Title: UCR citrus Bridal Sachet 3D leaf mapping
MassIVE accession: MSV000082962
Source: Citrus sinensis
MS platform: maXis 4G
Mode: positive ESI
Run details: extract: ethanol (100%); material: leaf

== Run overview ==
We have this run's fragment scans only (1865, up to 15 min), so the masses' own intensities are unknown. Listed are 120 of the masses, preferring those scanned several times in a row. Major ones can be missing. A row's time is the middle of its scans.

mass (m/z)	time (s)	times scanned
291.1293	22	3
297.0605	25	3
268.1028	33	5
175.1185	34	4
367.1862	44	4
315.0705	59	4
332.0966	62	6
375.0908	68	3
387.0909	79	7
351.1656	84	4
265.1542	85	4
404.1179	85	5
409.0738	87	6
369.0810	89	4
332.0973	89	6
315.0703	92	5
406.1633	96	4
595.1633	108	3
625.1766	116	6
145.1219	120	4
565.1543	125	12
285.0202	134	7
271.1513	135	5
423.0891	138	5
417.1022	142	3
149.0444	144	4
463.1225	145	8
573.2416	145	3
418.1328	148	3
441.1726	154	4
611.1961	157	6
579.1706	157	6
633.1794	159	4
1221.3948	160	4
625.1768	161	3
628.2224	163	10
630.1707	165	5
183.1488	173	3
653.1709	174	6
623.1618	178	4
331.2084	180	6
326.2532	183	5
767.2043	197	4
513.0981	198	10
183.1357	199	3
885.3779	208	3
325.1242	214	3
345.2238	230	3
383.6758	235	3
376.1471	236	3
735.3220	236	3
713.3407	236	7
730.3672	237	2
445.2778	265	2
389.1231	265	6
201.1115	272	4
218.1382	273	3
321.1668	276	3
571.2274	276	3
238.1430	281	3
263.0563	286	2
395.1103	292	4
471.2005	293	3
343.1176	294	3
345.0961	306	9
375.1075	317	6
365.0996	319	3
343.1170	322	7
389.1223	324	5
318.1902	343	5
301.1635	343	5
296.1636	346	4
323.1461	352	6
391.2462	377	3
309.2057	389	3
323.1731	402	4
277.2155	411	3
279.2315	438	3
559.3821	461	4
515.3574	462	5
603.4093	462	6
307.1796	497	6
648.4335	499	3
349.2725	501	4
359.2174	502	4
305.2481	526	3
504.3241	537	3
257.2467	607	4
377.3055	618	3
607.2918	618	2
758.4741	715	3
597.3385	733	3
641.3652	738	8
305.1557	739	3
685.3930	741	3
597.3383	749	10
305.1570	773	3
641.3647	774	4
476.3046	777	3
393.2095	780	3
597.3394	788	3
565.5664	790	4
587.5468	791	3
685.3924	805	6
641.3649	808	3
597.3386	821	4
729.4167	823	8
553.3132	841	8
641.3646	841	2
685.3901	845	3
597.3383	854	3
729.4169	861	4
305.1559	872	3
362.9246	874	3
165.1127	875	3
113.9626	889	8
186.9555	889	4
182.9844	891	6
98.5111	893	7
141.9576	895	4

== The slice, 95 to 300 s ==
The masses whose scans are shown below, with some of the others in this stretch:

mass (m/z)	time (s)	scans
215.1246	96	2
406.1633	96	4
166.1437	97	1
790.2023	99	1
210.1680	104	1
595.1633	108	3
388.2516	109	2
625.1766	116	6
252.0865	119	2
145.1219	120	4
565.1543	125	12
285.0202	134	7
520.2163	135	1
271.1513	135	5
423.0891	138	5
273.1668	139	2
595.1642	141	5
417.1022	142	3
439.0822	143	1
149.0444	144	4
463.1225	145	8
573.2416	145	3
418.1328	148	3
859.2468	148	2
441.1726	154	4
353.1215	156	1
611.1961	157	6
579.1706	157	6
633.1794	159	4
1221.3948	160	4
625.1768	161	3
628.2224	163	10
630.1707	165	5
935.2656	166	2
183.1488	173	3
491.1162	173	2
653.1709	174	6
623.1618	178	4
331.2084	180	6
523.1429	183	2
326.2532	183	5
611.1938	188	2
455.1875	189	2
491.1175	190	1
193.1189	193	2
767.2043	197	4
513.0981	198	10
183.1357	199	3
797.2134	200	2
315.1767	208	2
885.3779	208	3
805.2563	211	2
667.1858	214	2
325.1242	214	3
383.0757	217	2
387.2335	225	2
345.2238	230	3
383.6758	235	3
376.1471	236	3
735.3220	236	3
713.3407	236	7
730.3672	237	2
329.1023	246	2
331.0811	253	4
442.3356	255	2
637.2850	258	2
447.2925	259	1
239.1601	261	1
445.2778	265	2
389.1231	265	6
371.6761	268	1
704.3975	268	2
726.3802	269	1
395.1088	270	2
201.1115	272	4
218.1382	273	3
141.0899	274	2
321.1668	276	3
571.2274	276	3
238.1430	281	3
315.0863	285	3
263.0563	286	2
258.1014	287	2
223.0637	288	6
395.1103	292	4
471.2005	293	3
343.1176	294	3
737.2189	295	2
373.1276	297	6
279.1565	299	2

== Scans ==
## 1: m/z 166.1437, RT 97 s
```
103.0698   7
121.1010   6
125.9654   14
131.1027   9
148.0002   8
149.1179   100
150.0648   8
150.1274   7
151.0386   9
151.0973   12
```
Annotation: Tentative composition C7H20NO3+.
Annotated peaks:
- 149.1179 = C7H17O3+ loss of NH3

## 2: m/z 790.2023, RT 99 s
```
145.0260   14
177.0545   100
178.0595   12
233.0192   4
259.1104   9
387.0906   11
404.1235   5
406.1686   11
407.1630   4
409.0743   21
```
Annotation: Likely formula C16H18O11 ([2M+NH4]+, ion C32H40NO22+). Another ion of the same compound would help confirm this.
Annotated peaks:
- 409.0743 = C18H17O11+
- 406.1686 = C17H28NO10+
- 387.0906 = C16H19O11+
- 259.1104 = C19H15O+
- 177.0545 = C10H9O3+

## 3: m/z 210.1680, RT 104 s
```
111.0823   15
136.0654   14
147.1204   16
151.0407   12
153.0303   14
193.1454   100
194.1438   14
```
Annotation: Ion formula C9H24NO4+; adduct and structure open. This scan alone may not settle the call.

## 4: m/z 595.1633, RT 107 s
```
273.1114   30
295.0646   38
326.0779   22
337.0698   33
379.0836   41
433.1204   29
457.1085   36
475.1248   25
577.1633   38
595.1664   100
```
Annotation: Ion formula C27H31O15+; adduct and structure open.
Annotated peaks:
- 595.1664 = C27H31O15+ (precursor)
- 475.1248 = C23H23O11+
- 457.1085 = C23H21O10+
- 379.0836 = C14H19O12+
- 337.0698 = C19H13O6+
- 295.0646 = C10H15O10+
- 273.1114 = C16H17O4+

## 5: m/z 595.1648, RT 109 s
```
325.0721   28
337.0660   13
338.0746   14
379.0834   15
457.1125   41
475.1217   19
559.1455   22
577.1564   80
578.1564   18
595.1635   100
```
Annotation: Level 3: C27H30O15 | [M+H]+ | Vicenin 2 or isomer | O=c1cc(-c2ccc(O)cc2)oc2c(C3OC(CO)C(O)C(O)C3O)c(O)c(C3OC(CO)C(O)C(O)C3O)c(O)c12.
Annotated peaks:
- 595.1635 = C27H31O15+ (precursor)
- 577.1564 = C27H29O14+ loss of H2O
- 559.1455 = C27H27O13+ loss of 2 H2O
- 475.1217 = C23H23O11+
- 457.1125 = C23H21O10+
- 379.0834 = C14H19O12+

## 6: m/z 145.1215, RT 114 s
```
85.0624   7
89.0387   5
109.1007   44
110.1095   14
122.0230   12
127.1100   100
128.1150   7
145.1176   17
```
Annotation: Likely formula C8H16O2 ([M+H]+, ion C8H17O2+).
Annotated peaks:
- 127.1100 = C8H15O+ loss of H2O
- 109.1007 = C8H13+ loss of 2 H2O
Ranked candidates for C8H16O2 [M+H]+:
- Tetrahydro-2,5-dimethyl-2H-pyranmethanol, CC1CCC(C)(CO)OC1 (0.13)
- none of these (0.87)

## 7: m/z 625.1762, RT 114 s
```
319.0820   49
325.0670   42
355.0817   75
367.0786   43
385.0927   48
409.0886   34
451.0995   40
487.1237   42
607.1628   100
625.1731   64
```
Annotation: Ion formula C28H33O16+; adduct and structure open.
Annotated peaks:
- 625.1731 = C28H33O16+ (precursor)
- 607.1628 = C28H31O15+ loss of H2O
- 367.0786 = C20H15O7+
- 355.0817 = C19H15O7+
- 325.0670 = C18H13O6+
- 319.0820 = C16H15O7+

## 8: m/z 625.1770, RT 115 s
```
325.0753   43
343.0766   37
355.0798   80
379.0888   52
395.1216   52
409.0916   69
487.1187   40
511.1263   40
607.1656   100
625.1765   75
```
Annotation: Ion formula C28H33O16+; adduct and structure open.
Annotated peaks:
- 625.1765 = C28H33O16+ (precursor)
- 607.1656 = C28H31O15+ loss of H2O
- 487.1187 = C24H23O11+
- 379.0888 = C14H19O12+
- 355.0798 = C19H15O7+
- 325.0753 = C11H17O11+

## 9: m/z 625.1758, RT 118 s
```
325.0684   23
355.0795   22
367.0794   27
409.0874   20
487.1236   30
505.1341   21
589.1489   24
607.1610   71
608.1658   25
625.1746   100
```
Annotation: Ion formula C28H33O16+; adduct and structure open.
Annotated peaks:
- 625.1746 = C28H33O16+ (precursor)
- 607.1610 = C28H31O15+ loss of H2O
- 589.1489 = C28H29O14+ loss of 2 H2O
- 505.1341 = C24H25O12+
- 367.0794 = C20H15O7+
- 355.0795 = C19H15O7+
- 325.0684 = C18H13O6+

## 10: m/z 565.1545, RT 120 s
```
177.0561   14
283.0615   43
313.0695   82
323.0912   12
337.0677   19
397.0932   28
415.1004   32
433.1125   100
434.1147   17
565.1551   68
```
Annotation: [M+H]+ of C26H28O14. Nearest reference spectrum Isovitexin 2''-O-arabinoside, O=c1cc(-c2ccc(O)cc2)oc2cc(O)c(C3OC(CO)C(O)C(O)C3OC3OCC(O)C(O)C3O)c(O)c12; the fit is partial, so an isomer is as likely. The isomer O=c1c(-c2ccc(O)cc2)coc2c(C3OC(CO)C(O)C(OC4OCC(O)C(O)C4O)C3O)c(O)cc(O)c12 fits about as well. (Flavonoids).
Annotated peaks:
- 565.1551 = C26H29O14+ (precursor)
- 433.1125 = C21H21O10+
- 415.1004 = C21H19O9+
- 337.0677 = C19H13O6+
- 323.0912 = C19H15O5+
- 313.0695 = C17H13O6+
- 283.0615 = C16H11O5+

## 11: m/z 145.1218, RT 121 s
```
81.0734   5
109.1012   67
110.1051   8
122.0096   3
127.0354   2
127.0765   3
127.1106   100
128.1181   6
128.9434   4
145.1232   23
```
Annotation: Likely formula C8H16O2 ([M+H]+, ion C8H17O2+).
Annotated peaks:
- 145.1232 = C8H17O2+ (precursor)
- 127.1106 = C8H15O+ loss of H2O
- 109.1012 = C8H13+ loss of 2 H2O
Ranked candidates for C8H16O2 [M+H]+:
- Tetrahydro-2,5-dimethyl-2H-pyranmethanol, CC1CCC(C)(CO)OC1 (0.13)
- none of these (0.87)

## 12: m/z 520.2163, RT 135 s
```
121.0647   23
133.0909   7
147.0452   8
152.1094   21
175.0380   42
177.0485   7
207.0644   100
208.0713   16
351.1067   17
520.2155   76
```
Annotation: Ion formula C26H34NO10+; adduct and structure open.
Annotated peaks:
- 520.2155 = C26H34NO10+ (precursor)
- 351.1067 = C17H19O8+
- 207.0644 = C11H11O4+
- 175.0380 = C10H7O3+
- 121.0647 = C8H9O+

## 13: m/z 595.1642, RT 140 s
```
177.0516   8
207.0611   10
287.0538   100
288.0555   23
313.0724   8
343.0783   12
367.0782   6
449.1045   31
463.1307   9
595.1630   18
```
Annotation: Ion formula C27H31O15+; adduct and structure open.
Annotated peaks:
- 595.1630 = C27H31O15+ (precursor)
- 449.1045 = C21H21O11+
- 367.0782 = C20H15O7+
- 343.0783 = C18H15O7+
- 287.0538 = C15H11O6+

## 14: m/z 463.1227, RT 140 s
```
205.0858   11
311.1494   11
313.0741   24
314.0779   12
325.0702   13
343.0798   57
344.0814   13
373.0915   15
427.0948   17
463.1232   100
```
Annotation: Ion formula C22H23O11+; adduct and structure open.
Annotated peaks:
- 463.1232 = C22H23O11+ (precursor)
- 373.0915 = C19H17O8+ loss of C3H6O3
- 343.0798 = C18H15O7+
- 325.0702 = C18H13O6+
- 313.0741 = C10H17O11+
- 205.0858 = C12H13O3+

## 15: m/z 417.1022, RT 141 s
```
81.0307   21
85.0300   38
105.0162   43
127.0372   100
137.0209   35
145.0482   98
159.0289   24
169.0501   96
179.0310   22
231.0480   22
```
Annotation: Likely formula C17H20O12 ([M+H]+, ion C17H21O12+).
Annotated peaks:
- 231.0480 = C9H11O7+
- 169.0501 = C8H9O4+
- 159.0289 = C6H7O5+
- 145.0482 = C6H9O4+
- 127.0372 = C6H7O3+

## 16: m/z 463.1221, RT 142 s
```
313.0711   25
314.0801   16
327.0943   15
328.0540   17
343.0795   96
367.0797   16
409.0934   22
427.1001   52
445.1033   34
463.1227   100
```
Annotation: Ion formula C22H23O11+; adduct and structure open.
Annotated peaks:
- 463.1227 = C22H23O11+ (precursor)
- 427.1001 = C22H19O9+ loss of 2 H2O
- 409.0934 = C22H17O8+ loss of 3 H2O
- 367.0797 = C20H15O7+
- 343.0795 = C18H15O7+
- 313.0711 = C17H13O6+

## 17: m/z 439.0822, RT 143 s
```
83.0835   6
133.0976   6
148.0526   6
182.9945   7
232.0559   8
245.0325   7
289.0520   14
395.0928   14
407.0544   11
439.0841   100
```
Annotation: Comes out with scan 15, and the two masses fit one molecule, C17H20O12, as [M+H]+ there and [M+Na]+ here. That would make the ion C17H20NaO12+.
Annotated peaks:
- 439.0841 = C17H20NaO12+ (precursor)
- 407.0544 = C16H16NaO11+ loss of CH4O
- 395.0928 = C16H20NaO10+ loss of CO2

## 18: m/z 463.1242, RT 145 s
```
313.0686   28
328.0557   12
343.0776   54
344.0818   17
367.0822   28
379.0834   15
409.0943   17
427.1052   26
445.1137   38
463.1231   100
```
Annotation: Ion formula C22H23O11+; adduct and structure open.
Annotated peaks:
- 463.1231 = C22H23O11+ (precursor)
- 445.1137 = C22H21O10+ loss of H2O
- 379.0834 = C21H15O7+
- 367.0822 = C20H15O7+
- 343.0776 = C18H15O7+
- 313.0686 = C17H13O6+

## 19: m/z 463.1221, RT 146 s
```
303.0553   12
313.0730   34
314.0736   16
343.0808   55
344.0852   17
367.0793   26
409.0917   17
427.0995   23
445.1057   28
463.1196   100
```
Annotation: Ion formula C22H23O11+; adduct and structure open. Likely class: Flavonoids.
Annotated peaks:
- 463.1196 = C22H23O11+ (precursor)
- 427.0995 = C22H19O9+ loss of 2 H2O
- 409.0917 = C22H17O8+ loss of 3 H2O
- 367.0793 = C20H15O7+
- 343.0808 = C18H15O7+
- 313.0730 = C10H17O11+

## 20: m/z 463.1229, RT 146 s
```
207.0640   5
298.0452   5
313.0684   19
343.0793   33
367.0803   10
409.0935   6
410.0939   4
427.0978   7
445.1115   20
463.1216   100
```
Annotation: Ion formula C22H23O11+; adduct and structure open.
Annotated peaks:
- 463.1216 = C22H23O11+ (precursor)
- 445.1115 = C22H21O10+ loss of H2O
- 427.0978 = C22H19O9+ loss of 2 H2O
- 409.0935 = C22H17O8+ loss of 3 H2O
- 367.0803 = C20H15O7+
- 343.0793 = C18H15O7+
- 313.0684 = C17H13O6+
- 207.0640 = C11H11O4+

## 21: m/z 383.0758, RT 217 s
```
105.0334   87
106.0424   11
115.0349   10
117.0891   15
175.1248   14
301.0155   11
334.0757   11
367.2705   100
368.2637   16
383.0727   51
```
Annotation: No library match. Formula: undetermined.

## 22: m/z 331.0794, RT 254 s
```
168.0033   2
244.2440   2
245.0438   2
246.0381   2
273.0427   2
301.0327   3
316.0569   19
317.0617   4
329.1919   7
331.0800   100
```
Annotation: Tentative composition C17H15O7+.
Annotated peaks:
- 331.0800 = C17H15O7+ (precursor)
- 301.0327 = C15H9O7+ loss of C2H6
- 245.0438 = C13H9O5+ loss of C4H6O2

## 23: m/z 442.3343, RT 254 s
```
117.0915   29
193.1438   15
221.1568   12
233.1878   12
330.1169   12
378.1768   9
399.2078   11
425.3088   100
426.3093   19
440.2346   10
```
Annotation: Tentatively PPG (7), CC(O)COC(C)COC(C)COC(C)COC(C)COC(C)COC(C)CO or a related isomer (C21H44O8, [M+NH4]+). Likely class: Organooxygen compounds. This scan alone may not settle the call.
Annotated peaks:
- 425.3088 = C21H45O8+ loss of NH3
- 233.1878 = C16H25O+
- 193.1438 = C9H21O4+
- 117.0915 = C6H13O2+
Ranked candidates for C21H44O8 [M+NH4]+:
- PPG (7), CC(O)COC(C)COC(C)COC(C)COC(C)COC(C)COC(C)CO (0.21)
- OCCCOCCCOCCCOCCCOCCCOCCCOCCCO (0.09)
- CC(O)COCC(C)OCC(C)OCC(C)OCC(C)OCC(C)OCC(C)O (0.04)
- none of these (0.66)

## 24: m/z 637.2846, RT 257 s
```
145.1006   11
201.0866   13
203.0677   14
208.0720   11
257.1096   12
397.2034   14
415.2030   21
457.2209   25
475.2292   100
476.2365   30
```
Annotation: Likely formula C32H44O13 ([M+H]+, ion C32H45O13+). This scan alone may not settle the call.
Annotated peaks:
- 475.2292 = C26H35O8+
- 457.2209 = C26H33O7+
- 397.2034 = C17H33O10+
- 203.0677 = C12H11O3+
- 145.1006 = C11H13+

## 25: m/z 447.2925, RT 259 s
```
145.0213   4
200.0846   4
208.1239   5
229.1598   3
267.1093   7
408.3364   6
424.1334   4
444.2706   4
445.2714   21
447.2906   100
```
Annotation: Elutes with scan 23, and together they fit one molecule, C21H44O8, as [M+NH4]+ there and [M+Na]+ here. That would make the ion C21H44NaO8+.

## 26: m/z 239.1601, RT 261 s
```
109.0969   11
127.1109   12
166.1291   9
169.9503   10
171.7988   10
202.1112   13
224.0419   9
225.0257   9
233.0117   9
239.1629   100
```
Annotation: Tentative composition C12H24NaO3+. Another ion of the same compound would help confirm this.

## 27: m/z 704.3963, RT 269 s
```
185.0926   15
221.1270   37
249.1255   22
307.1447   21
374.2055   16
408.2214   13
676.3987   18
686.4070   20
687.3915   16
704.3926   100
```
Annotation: Likely formula C34H53N7O9 ([M+H]+, ion C34H54N7O9+). Likely class: Carboxylic acids and derivatives. This scan alone may not settle the call.
Annotated peaks:
- 704.3926 = C34H54N7O9+ (precursor)
- 676.3987 = C33H54N7O8+ loss of CO
- 249.1255 = C18H17O+
- 221.1270 = C12H17N2O2+
- 185.0926 = C8H13N2O3+

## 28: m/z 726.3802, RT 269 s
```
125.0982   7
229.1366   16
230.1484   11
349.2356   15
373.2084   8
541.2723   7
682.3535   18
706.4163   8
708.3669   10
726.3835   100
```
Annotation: Appears at about the same time as scan 27, and together they fit one molecule, C34H53N7O9, as [M+H]+ there and [M+Na]+ here. That would make the ion C34H53N7NaO9+.
Annotated peaks:
- 726.3835 = C34H53N7NaO9+ (precursor)
- 708.3669 = C34H51N7NaO8+ loss of H2O
- 229.1366 = C6H18N6NaO2+

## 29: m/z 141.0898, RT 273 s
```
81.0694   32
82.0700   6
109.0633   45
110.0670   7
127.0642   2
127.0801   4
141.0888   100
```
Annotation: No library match. Formula candidates: C8H13O2+ 0.36. Mass differences fit CH4O to 109.0633, C2H4O2 to 81.0694.

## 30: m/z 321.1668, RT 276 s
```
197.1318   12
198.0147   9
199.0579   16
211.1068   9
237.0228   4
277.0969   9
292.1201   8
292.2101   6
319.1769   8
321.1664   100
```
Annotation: Tentative composition C16H26NaO5+. Another ion of the same compound would help confirm this.

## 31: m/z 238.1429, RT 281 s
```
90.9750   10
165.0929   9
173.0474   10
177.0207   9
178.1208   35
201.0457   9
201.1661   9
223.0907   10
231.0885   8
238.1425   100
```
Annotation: Ion formula C13H20NO3+; adduct and structure open. This scan alone may not settle the call.

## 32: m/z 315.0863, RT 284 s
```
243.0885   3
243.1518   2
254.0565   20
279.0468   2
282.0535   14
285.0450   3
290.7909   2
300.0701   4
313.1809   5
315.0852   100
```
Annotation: Likely formula C17H14O6 ([M+H]+, ion C17H15O6+).
Ranked candidates for C17H14O6 [M+H]+:
- calanquinone B, COC1=CC(=O)c2ccc3cc(OC)c(O)c(OC)c3c2C1=O (0.04)
- Ventinone A, COc1cc(O)c2c(c1)C(=O)c1c(O)c(C)c(C)c(O)c1C2=O (0.03)
- Rhynchotechol, COc1c(O)cc2c(c1OC)C(=O)c1c(ccc(C)c1O)C2=O (0.03)
- none of these (0.90)

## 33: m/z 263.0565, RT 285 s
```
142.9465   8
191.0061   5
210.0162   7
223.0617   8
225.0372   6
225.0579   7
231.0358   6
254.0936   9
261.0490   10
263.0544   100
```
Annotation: Reads as siloxane background ion. This scan alone may not settle the call.

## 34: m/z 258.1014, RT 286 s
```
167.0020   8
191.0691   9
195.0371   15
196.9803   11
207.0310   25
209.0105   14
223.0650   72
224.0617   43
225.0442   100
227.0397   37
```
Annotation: Reads as siloxane background ion.

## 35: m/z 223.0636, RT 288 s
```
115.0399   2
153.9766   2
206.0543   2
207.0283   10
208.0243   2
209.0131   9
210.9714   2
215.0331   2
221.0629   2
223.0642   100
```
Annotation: Reads as siloxane background ion. This scan alone may not settle the call.

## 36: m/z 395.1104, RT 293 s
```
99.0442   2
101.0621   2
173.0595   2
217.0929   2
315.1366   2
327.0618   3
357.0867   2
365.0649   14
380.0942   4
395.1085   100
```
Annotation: Likely formula C20H20O7 ([M+Na]+, ion C20H20NaO7+). This scan alone may not settle the call.
Annotated peaks:
- 395.1085 = C20H20NaO7+ (precursor)
- 365.0649 = C18H14NaO7+ loss of C2H6
- 173.0595 = C11H9O2+
- 99.0442 = C5H7O2+

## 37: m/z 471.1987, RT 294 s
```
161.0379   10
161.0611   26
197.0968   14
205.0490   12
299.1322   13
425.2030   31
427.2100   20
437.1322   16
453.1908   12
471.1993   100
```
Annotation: Ion formula C26H31O8+; adduct and structure open. This scan alone may not settle the call.

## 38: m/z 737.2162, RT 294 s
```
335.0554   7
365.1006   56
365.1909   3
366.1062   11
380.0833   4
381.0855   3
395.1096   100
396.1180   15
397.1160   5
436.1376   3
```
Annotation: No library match. Formula candidates: C30H41O21+ 0.18.

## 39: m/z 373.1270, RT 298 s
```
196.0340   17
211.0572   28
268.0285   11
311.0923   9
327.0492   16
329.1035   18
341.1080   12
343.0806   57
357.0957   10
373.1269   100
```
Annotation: Elutes with scan 36, and the two masses fit one molecule, C20H20O7, as [M+Na]+ there and [M+H]+ here. So this ion is probably C20H21O7+.
Annotated peaks:
- 373.1269 = C20H21O7+ (precursor)
- 357.0957 = C19H17O7+ loss of CH4
- 343.0806 = C18H15O7+ loss of C2H6
- 329.1035 = C18H17O6+ loss of C2H4O
- 311.0923 = C18H15O5+ loss of C2H6O2

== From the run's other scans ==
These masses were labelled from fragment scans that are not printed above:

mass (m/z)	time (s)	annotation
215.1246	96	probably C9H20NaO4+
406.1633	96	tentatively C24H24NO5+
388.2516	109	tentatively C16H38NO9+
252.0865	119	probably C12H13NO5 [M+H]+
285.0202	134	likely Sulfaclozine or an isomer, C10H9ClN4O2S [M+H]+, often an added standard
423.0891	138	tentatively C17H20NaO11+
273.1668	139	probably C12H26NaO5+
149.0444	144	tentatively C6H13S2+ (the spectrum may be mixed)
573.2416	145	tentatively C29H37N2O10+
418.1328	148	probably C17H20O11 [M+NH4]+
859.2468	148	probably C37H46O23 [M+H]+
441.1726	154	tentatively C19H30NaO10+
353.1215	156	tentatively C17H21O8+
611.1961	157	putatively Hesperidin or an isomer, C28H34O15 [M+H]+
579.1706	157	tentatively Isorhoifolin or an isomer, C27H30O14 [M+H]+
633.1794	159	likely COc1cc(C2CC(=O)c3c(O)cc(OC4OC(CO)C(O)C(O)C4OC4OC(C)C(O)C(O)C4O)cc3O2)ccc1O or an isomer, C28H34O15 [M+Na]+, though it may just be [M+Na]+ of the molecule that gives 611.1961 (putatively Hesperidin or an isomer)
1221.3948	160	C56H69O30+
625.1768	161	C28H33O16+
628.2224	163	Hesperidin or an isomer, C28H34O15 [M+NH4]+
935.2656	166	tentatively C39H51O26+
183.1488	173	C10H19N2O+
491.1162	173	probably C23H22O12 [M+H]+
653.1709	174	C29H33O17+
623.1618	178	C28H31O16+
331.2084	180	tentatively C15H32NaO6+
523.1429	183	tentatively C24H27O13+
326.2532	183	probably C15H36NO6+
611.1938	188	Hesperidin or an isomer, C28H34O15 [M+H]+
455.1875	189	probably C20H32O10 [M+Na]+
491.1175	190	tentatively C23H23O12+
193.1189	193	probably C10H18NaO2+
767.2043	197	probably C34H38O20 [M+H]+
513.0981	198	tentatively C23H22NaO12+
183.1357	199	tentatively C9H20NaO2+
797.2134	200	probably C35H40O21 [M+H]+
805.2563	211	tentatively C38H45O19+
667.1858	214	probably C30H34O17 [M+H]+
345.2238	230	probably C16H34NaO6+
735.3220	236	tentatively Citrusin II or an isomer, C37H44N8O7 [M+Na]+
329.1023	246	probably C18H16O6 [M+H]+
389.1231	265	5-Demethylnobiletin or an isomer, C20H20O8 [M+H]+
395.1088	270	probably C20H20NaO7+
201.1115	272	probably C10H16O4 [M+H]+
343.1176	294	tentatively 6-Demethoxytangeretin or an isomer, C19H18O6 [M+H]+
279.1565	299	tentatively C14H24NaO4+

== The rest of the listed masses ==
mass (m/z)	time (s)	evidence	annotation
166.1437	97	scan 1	tentatively C7H20NO3+
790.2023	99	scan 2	probably C16H18O11 [2M+NH4]+
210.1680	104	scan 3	probably C9H24NO4+
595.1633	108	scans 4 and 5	tentatively Vicenin 2 or an isomer, C27H30O15 [M+H]+
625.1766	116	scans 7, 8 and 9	C28H33O16+
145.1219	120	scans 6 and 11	probably C8H16O2 [M+H]+
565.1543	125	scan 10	tentatively Isovitexin 2''-O-arabinoside or an isomer, C26H28O14 [M+H]+
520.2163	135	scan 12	C26H34NO10+
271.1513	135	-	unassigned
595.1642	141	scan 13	C27H31O15+
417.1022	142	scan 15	probably C17H20O12 [M+H]+
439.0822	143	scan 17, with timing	probably [M+Na]+ of the molecule that gives 417.1022 (C17H20O12)
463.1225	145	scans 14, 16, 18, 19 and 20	C22H23O11+
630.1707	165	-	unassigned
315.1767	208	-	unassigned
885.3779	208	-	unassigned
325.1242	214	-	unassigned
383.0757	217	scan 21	unassigned
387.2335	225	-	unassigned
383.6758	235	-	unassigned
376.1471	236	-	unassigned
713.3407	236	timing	probably [M+H]+ of the molecule that gives 735.3220 (tentatively Citrusin II or an isomer)
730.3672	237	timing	probably [M+NH4]+ of the molecule that gives 735.3220 (tentatively Citrusin II or an isomer)
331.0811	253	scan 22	tentatively C17H15O7+
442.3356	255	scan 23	tentatively PPG (7) or an isomer, C21H44O8 [M+NH4]+, usually a lab contaminant
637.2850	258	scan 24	probably C32H44O13 [M+H]+
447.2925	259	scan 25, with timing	probably [M+Na]+ of the molecule that gives 442.3356 (tentatively PPG (7) or an isomer), usually a lab contaminant
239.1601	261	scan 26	tentatively C12H24NaO3+
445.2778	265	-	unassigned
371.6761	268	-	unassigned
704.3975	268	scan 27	probably C34H53N7O9 [M+H]+
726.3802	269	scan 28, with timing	probably [M+Na]+ of the molecule that gives 704.3975 (C34H53N7O9)
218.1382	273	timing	probably [M+NH4]+ of the molecule that gives 201.1115 (C10H16O4)
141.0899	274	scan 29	unassigned
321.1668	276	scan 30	tentatively C16H26NaO5+
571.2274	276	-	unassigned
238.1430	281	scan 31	probably C13H20NO3+
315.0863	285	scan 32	probably C17H14O6 [M+H]+
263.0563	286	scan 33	probably a siloxane background ion
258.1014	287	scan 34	probably a siloxane background ion
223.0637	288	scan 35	probably a siloxane background ion
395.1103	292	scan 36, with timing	probably [M+Na]+ of the molecule that gives 373.1276 (C20H20O7)
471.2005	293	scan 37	probably C26H31O8+
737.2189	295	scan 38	unassigned
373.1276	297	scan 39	probably C20H20O7 [M+H]+

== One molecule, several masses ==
- At 142 s, 2 masses probably come from one molecule, C17H20O12: 417.1022 [M+H]+ and 439.0822 [M+Na]+.
- At 236 s, 3 masses probably come from one molecule, tentatively Citrusin II or an isomer (C37H44N8O7): 735.3220 [M+Na]+, 713.3407 [M+H]+ and 730.3672 [M+NH4]+.
- At 255 s, 2 masses probably come from one molecule, tentatively PPG (7) or an isomer (C21H44O8), usually a lab contaminant: 442.3356 [M+NH4]+ and 447.2925 [M+Na]+.
- At 268 s, 2 masses probably come from one molecule, C34H53N7O9: 704.3975 [M+H]+ and 726.3802 [M+Na]+.
- At 272 s, 2 masses probably come from one molecule, C10H16O4: 201.1115 [M+H]+ and 218.1382 [M+NH4]+.
- At 297 s, 2 masses probably come from one molecule, C20H20O7: 373.1276 [M+H]+ and 395.1103 [M+Na]+.